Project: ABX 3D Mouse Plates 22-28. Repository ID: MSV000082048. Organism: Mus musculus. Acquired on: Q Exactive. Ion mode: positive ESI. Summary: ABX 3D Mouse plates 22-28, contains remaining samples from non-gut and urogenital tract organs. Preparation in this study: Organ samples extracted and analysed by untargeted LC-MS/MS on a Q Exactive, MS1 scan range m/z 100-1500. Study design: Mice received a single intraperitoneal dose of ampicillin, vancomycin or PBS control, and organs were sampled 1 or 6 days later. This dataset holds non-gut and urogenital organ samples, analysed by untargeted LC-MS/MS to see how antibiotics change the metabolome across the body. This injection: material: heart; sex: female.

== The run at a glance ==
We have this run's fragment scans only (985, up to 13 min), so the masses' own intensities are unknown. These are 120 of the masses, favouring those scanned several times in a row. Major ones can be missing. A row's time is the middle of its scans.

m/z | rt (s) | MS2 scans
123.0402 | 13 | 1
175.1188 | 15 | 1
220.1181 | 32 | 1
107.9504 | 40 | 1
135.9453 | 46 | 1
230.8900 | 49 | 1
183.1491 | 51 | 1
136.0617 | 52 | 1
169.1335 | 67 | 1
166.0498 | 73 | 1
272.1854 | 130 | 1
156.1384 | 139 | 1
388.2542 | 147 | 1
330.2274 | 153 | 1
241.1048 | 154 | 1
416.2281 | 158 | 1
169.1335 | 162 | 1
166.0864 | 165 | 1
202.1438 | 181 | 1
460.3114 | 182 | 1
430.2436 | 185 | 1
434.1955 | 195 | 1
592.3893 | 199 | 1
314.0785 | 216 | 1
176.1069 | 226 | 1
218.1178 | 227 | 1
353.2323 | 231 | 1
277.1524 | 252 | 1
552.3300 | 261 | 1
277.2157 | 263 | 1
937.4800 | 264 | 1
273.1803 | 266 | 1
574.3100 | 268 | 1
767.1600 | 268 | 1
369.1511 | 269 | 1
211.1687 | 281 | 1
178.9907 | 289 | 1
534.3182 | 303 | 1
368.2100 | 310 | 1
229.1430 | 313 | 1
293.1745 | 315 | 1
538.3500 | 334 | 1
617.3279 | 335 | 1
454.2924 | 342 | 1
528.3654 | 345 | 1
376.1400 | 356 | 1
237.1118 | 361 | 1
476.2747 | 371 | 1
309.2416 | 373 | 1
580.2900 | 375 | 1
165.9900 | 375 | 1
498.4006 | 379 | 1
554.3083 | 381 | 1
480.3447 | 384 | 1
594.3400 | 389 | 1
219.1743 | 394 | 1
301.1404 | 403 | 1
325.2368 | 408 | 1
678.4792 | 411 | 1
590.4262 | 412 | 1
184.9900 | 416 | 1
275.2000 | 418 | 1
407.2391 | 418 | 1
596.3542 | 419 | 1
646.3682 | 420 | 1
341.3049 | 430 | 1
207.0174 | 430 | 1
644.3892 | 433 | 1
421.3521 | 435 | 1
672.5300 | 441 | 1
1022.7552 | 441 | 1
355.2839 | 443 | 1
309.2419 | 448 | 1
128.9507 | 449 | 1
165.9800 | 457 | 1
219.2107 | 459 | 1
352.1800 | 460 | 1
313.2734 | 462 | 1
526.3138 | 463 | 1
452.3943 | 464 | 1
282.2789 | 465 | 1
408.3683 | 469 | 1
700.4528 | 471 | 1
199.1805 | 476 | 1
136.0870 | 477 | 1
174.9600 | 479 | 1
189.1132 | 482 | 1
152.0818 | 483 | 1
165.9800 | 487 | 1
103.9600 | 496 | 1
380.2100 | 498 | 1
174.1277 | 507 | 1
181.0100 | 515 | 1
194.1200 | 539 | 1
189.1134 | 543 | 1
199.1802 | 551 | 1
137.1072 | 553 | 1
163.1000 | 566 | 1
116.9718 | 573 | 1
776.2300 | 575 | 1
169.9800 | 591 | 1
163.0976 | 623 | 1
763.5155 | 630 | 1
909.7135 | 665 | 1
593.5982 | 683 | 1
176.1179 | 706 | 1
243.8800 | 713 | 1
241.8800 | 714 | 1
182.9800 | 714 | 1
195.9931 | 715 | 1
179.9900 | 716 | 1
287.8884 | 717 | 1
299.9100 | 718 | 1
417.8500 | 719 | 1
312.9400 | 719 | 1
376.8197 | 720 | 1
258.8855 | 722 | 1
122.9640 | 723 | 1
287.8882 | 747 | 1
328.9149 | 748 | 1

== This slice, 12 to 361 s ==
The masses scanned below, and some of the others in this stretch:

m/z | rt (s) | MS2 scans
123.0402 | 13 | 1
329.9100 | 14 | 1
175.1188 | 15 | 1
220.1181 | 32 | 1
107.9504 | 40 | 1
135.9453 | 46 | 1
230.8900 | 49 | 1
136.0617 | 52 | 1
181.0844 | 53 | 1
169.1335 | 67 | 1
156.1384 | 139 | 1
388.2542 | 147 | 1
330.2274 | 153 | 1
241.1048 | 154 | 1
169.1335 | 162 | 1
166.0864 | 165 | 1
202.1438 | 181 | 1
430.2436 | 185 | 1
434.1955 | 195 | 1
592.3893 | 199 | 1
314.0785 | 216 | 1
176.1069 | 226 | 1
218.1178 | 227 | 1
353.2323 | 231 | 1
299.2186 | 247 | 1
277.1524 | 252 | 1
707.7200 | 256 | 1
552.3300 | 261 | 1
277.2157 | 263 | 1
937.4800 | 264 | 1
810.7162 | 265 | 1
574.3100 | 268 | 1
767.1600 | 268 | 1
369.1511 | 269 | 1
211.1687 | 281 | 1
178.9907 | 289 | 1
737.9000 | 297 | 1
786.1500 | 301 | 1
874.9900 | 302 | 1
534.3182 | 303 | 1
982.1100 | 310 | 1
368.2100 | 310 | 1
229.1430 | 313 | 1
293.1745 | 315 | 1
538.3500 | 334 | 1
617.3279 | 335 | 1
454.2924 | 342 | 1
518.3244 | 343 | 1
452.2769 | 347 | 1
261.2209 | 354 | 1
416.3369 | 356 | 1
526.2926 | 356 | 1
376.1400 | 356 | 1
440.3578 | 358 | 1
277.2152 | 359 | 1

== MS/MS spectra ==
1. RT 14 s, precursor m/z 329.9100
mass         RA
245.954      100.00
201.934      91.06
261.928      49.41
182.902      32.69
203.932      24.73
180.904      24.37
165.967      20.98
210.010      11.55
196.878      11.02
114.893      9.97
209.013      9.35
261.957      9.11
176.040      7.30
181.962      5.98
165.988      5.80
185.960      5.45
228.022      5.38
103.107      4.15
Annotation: Reads as inorganic or metal-containing ion. (p = 0.65)

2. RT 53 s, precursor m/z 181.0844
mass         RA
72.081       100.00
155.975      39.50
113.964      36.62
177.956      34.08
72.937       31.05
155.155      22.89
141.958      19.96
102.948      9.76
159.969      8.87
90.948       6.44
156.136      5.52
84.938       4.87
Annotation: Low-mass fragments fit 72.081 C4H10N+.

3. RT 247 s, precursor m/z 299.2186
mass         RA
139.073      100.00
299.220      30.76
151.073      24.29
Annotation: Ion C13H27N6O2+, likely [M+H]+ of C13H26N6O2; structure open. A better scan would help confirm this. (p = 0.90).
Candidates for C13H26N6O2 [M+H]+, with the chance of each:
2-N,4-N-bis(butoxymethyl)-1,3,5-triazine-2,4,6-triamine, CCCCOCNc1nc(N)nc(NCOCCCC)n1: 0.34
2-N,2-N-bis(butoxymethyl)-1,3,5-triazine-2,4,6-triamine, CCCCOCN(COCCCC)c1nc(N)nc(N)n1: 0.18
none of these: 0.48

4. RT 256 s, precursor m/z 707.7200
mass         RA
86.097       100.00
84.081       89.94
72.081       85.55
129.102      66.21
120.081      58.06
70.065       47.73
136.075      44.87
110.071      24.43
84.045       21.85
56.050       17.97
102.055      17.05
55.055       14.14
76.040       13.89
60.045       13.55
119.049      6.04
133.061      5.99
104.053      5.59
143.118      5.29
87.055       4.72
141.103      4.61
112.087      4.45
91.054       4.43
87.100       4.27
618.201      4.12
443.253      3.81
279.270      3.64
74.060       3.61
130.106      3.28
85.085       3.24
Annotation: Low-mass fragments fit 129.102 C6H13N2O+, 120.081 C8H10N+, 110.071 C5H8N3+, 102.055 C4H8NO2+, 86.097 C5H12N+, 84.081 C5H10N+, 84.045 C4H6NO+, 76.040 C2H6NO2+, 72.081 C4H10N+, 70.065 C4H8N+, 60.045 C2H6NO+, 56.050 C3H6N+, 55.055 C4H7+. Formula candidates: C49H91N2+ 0.12.

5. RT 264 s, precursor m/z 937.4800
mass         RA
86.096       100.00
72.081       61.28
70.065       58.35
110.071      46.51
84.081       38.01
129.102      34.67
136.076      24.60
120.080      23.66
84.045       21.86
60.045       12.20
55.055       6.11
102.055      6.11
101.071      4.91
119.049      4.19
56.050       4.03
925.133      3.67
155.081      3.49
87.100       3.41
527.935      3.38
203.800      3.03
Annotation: Low-mass fragments fit 136.076 C8H10NO+, 129.102 C6H13N2O+, 120.080 C8H10N+, 110.071 C5H8N3+, 102.055 C4H8NO2+, 86.096 C5H12N+, 84.081 C5H10N+, 84.045 C4H6NO+, 72.081 C4H10N+, 70.065 C4H8N+, 60.045 C2H6NO+, 55.055 C4H7+.

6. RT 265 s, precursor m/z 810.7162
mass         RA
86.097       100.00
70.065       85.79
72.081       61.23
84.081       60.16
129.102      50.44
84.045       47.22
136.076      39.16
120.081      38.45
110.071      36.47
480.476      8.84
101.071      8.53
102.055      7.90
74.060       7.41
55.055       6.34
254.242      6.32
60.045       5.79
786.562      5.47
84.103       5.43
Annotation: Low-mass fragments fit 136.076 C8H10NO+, 120.081 C8H10N+, 110.071 C5H8N3+, 102.055 C4H8NO2+, 101.071 C4H9N2O+, 86.097 C5H12N+, 84.081 C5H10N+, 84.045 C4H6NO+, 74.060 C3H8NO+, 72.081 C4H10N+, 70.065 C4H8N+, 60.045 C2H6NO+, 55.055 C4H7+.

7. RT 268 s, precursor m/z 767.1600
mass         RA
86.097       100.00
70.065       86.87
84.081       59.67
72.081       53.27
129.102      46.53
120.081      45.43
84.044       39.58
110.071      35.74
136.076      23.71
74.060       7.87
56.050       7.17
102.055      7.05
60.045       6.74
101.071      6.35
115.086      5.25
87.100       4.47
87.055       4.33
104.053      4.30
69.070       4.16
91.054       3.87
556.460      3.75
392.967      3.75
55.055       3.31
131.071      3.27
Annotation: Low-mass fragments fit 136.076 C8H10NO+, 129.102 C6H13N2O+, 120.081 C8H10N+, 115.086 C5H11N2O+, 110.071 C5H8N3+, 102.055 C4H8NO2+, 101.071 C4H9N2O+, 86.097 C5H12N+, 84.081 C5H10N+, 84.044 C4H6NO+, 74.060 C3H8NO+, 72.081 C4H10N+, 70.065 C4H8N+, 60.045 C2H6NO+, 56.050 C3H6N+.

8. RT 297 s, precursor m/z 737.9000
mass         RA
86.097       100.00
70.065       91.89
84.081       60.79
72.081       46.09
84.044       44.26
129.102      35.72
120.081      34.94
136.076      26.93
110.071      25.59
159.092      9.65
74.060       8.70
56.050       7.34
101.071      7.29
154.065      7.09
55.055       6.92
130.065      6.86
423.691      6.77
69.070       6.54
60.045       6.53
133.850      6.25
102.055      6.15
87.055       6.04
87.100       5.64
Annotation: Low-mass fragments fit 159.092 C10H11N2+, 136.076 C8H10NO+, 130.065 C9H8N+, 129.102 C6H13N2O+, 120.081 C8H10N+, 110.071 C5H8N3+, 102.055 C4H8NO2+, 101.071 C4H9N2O+, 87.055 C3H7N2O+, 86.097 C5H12N+, 84.081 C5H10N+, 84.044 C4H6NO+, 74.060 C3H8NO+, 72.081 C4H10N+, 70.065 C4H8N+, 69.070 C5H9+, 60.045 C2H6NO+, 56.050 C3H6N+, 55.055 C4H7+.

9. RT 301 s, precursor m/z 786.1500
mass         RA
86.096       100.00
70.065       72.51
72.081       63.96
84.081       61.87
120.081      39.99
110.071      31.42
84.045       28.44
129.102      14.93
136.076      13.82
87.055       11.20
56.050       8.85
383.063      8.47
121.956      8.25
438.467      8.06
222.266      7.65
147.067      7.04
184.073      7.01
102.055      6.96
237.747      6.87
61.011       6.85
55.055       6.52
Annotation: Low-mass fragments fit 136.076 C8H10NO+, 129.102 C6H13N2O+, 120.081 C8H10N+, 110.071 C5H8N3+, 102.055 C4H8NO2+, 87.055 C3H7N2O+, 86.096 C5H12N+, 84.081 C5H10N+, 84.045 C4H6NO+, 72.081 C4H10N+, 70.065 C4H8N+, 56.050 C3H6N+.

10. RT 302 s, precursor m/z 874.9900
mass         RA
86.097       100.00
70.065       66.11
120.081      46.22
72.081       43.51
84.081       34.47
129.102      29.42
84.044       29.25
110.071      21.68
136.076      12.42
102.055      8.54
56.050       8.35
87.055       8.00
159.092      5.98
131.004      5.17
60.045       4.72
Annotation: Low-mass fragments fit 159.092 C10H11N2+, 136.076 C8H10NO+, 129.102 C6H13N2O+, 120.081 C8H10N+, 110.071 C5H8N3+, 102.055 C4H8NO2+, 87.055 C3H7N2O+, 86.097 C5H12N+, 84.081 C5H10N+, 84.044 C4H6NO+, 72.081 C4H10N+, 70.065 C4H8N+, 56.050 C3H6N+.

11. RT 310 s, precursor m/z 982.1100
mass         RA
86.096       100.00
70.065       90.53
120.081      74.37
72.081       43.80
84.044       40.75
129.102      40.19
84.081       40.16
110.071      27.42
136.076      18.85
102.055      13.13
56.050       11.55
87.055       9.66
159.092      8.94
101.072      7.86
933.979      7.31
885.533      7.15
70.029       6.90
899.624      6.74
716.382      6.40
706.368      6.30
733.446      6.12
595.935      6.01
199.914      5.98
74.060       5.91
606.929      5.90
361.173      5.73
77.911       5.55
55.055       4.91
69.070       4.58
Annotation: Low-mass fragments fit 159.092 C10H11N2+, 136.076 C8H10NO+, 120.081 C8H10N+, 110.071 C5H8N3+, 102.055 C4H8NO2+, 101.072 C4H9N2O+, 87.055 C3H7N2O+, 86.096 C5H12N+, 84.081 C5H10N+, 84.044 C4H6NO+, 74.060 C3H8NO+, 72.081 C4H10N+, 70.065 C4H8N+, 70.029 C3H4NO+, 56.050 C3H6N+.

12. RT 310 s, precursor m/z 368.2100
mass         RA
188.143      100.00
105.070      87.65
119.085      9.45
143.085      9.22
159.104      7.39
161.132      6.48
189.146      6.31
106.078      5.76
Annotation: Low-mass fragments fit 161.132 C12H17+, 143.085 C11H11+, 119.085 C9H11+, 105.070 C8H9+. Formula candidates: C19H31ClN3O2+ 0.09.

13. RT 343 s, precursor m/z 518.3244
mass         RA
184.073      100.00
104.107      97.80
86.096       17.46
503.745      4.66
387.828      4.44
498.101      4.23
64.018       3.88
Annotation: [M+H]+ of LPC 18:3, C26H48NO7P (rule-based lipid annotation).
Peak formulas, by exact mass:
86.096 = C5H12N+
104.107 = C5H14NO+
184.073 = C5H15NO4P+

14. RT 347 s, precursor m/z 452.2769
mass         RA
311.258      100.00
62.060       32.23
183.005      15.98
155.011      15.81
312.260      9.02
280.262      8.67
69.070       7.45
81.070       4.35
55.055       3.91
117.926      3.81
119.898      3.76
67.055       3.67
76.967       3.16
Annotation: Fragments are those of a lysophosphatidylethanolamine. Mass fits LPE 16:1, C21H42NO7P, as [M+H]+.
Peak formulas, by exact mass:
62.060 = C2H8NO+
69.070 = C5H9+
81.070 = C6H9+
155.011 = C3H8O5P+
183.005 = C4H8O6P+
311.258 = C19H35O3+

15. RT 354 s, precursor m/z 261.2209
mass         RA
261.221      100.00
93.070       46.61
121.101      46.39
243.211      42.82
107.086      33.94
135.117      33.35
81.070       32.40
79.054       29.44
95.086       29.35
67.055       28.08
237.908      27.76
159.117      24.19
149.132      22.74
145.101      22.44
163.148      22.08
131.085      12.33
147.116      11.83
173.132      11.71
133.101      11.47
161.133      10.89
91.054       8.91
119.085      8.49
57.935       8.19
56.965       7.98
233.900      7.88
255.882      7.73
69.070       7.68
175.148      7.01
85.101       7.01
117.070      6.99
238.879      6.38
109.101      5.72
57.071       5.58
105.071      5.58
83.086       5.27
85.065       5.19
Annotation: The ion is C18H29O+. (p = 1.00).
Peak formulas, by exact mass:
57.071 = C4H9+
67.055 = C5H7+
69.070 = C5H9+
79.054 = C6H7+
81.070 = C6H9+
83.086 = C6H11+
85.065 = C5H9O+
85.101 = C6H13+
91.054 = C7H7+
93.070 = C7H9+
95.086 = C7H11+
105.071 = C8H9+
107.086 = C8H11+
109.101 = C8H13+
117.070 = C9H9+
119.085 = C9H11+
121.101 = C9H13+
131.085 = C10H11+
133.101 = C10H13+
135.117 = C10H15+
145.101 = C11H13+
147.116 = C11H15+
149.132 = C11H17+
159.117 = C12H15+
161.133 = C12H17+
163.148 = C12H19+ (loss of C6H10O)
173.132 = C13H17+ (loss of C5H12O)
175.148 = C13H19+ (loss of C5H10O)
243.211 = C18H27+ (loss of H2O)
261.221 = C18H29O+ precursor

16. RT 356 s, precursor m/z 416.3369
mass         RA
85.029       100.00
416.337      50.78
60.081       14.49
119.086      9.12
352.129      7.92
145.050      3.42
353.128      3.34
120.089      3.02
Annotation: Level 3: CAR 16:0;O | C23H45NO5 | [M+H]+.
Peak formulas, by exact mass:
60.081 = C3H10N+
85.029 = C4H5O2+
119.086 = C9H11+
416.337 = C23H46NO5+ precursor

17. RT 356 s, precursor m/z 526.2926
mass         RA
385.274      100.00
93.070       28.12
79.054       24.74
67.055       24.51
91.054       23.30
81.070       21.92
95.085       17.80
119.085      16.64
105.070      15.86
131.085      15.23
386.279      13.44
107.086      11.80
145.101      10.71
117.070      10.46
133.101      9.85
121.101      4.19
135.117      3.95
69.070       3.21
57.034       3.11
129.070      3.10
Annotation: Lipid: LPE 22:6 (C27H44NO7P, [M+H]+).
Peak formulas, by exact mass:
67.055 = C5H7+
79.054 = C6H7+
81.070 = C6H9+
91.054 = C7H7+
93.070 = C7H9+
95.085 = C7H11+
105.070 = C8H9+
107.086 = C8H11+
117.070 = C9H9+
119.085 = C9H11+
121.101 = C9H13+
131.085 = C10H11+
133.101 = C10H13+
145.101 = C11H13+
385.274 = C25H37O3+

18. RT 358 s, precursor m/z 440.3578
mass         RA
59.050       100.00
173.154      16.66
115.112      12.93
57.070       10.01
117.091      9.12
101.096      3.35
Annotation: Ion C22H50NO7+, likely [M+NH4]+ of C22H46O7; structure open. (p = 0.99). Class: Organooxygen compounds.
Candidates for C22H46O7 [M+NH4]+, with the chance of each:
CCCCOCC(C)OCC(C)OCC(C)OCC(C)OCC(C)OCC(C)O: 0.44
CCCCOC(C)COC(C)COC(C)COC(C)COC(C)COC(C)CO: 0.14
CC(C)COC(C)COC(C)COC(C)COC(C)COC(C)COC(C)CO: 0.05
none of these: 0.37
Peak formulas, by exact mass:
57.070 = C4H9+
59.050 = C3H7O+
115.112 = C7H15O+
117.091 = C6H13O2+
173.154 = C10H21O2+

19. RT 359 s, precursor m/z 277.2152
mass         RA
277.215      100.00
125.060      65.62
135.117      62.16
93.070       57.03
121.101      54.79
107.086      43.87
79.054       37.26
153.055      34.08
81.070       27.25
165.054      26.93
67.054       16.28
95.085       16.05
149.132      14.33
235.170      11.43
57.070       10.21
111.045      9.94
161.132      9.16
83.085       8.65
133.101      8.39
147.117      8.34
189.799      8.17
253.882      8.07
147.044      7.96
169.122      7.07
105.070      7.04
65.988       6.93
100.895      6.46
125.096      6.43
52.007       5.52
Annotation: The ion is C18H29O2+. (p = 1.00). Class: Fatty Acyls.
Peak formulas, by exact mass:
57.070 = C4H9+
67.054 = C5H7+
79.054 = C6H7+
81.070 = C6H9+
83.085 = C6H11+
93.070 = C7H9+
95.085 = C7H11+
105.070 = C8H9+
107.086 = C8H11+
111.045 = C6H7O2+
121.101 = C9H13+
125.060 = C7H9O2+
125.096 = C8H13O+
133.101 = C10H13+
135.117 = C10H15+
147.117 = C11H15+
149.132 = C11H17+
161.132 = C12H17+
169.122 = C10H17O2+
235.170 = C15H23O2+ (loss of C3H6)
277.215 = C18H29O2+ precursor

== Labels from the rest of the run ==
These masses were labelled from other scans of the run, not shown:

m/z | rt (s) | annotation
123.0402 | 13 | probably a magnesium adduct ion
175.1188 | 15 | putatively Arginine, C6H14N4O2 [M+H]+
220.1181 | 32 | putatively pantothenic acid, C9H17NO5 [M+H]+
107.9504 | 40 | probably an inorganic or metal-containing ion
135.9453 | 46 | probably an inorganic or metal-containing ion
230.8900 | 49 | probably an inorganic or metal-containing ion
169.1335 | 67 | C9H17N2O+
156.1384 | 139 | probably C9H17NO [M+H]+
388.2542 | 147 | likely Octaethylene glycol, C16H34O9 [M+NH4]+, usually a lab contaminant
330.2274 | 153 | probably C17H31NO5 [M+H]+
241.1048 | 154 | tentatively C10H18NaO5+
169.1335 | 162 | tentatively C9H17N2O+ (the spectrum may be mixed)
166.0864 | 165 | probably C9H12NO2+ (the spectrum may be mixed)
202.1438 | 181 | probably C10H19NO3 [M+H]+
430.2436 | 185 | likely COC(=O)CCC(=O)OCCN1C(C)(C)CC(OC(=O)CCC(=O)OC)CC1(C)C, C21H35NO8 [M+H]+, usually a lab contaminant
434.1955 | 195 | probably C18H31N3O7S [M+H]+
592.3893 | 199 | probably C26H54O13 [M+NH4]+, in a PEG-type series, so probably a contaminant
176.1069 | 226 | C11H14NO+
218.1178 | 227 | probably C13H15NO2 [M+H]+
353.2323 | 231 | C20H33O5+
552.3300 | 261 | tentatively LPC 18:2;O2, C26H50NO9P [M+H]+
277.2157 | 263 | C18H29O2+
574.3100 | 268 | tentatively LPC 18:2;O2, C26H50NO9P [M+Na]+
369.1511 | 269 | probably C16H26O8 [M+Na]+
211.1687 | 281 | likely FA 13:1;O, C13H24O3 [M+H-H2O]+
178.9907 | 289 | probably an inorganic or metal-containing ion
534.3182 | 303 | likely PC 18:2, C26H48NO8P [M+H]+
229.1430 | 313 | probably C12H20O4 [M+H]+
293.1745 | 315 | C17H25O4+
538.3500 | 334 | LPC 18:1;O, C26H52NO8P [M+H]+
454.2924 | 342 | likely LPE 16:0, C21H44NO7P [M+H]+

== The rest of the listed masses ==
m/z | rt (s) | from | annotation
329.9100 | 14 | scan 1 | probably an inorganic or metal-containing ion
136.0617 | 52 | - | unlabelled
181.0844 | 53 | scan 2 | unlabelled
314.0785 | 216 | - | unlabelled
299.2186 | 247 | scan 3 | probably C13H26N6O2 [M+H]+
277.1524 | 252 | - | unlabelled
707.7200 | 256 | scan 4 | unlabelled
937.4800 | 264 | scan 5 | unlabelled
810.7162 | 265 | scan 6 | unlabelled
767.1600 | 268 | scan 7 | unlabelled
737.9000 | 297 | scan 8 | unlabelled
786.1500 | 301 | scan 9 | unlabelled
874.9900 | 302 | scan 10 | unlabelled
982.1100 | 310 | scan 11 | unlabelled
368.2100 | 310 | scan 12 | unlabelled
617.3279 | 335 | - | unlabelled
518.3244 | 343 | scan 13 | LPC 18:3, C26H48NO7P [M+H]+
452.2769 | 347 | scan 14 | LPE 16:1, C21H42NO7P [M+H]+
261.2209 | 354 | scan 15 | C18H29O+
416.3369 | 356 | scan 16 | CAR 16:0;O, C23H45NO5 [M+H]+
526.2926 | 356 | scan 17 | LPE 22:6, C27H44NO7P [M+H]+
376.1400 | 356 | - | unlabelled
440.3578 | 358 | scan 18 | probably C22H46O7 [M+NH4]+
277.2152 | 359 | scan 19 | C18H29O2+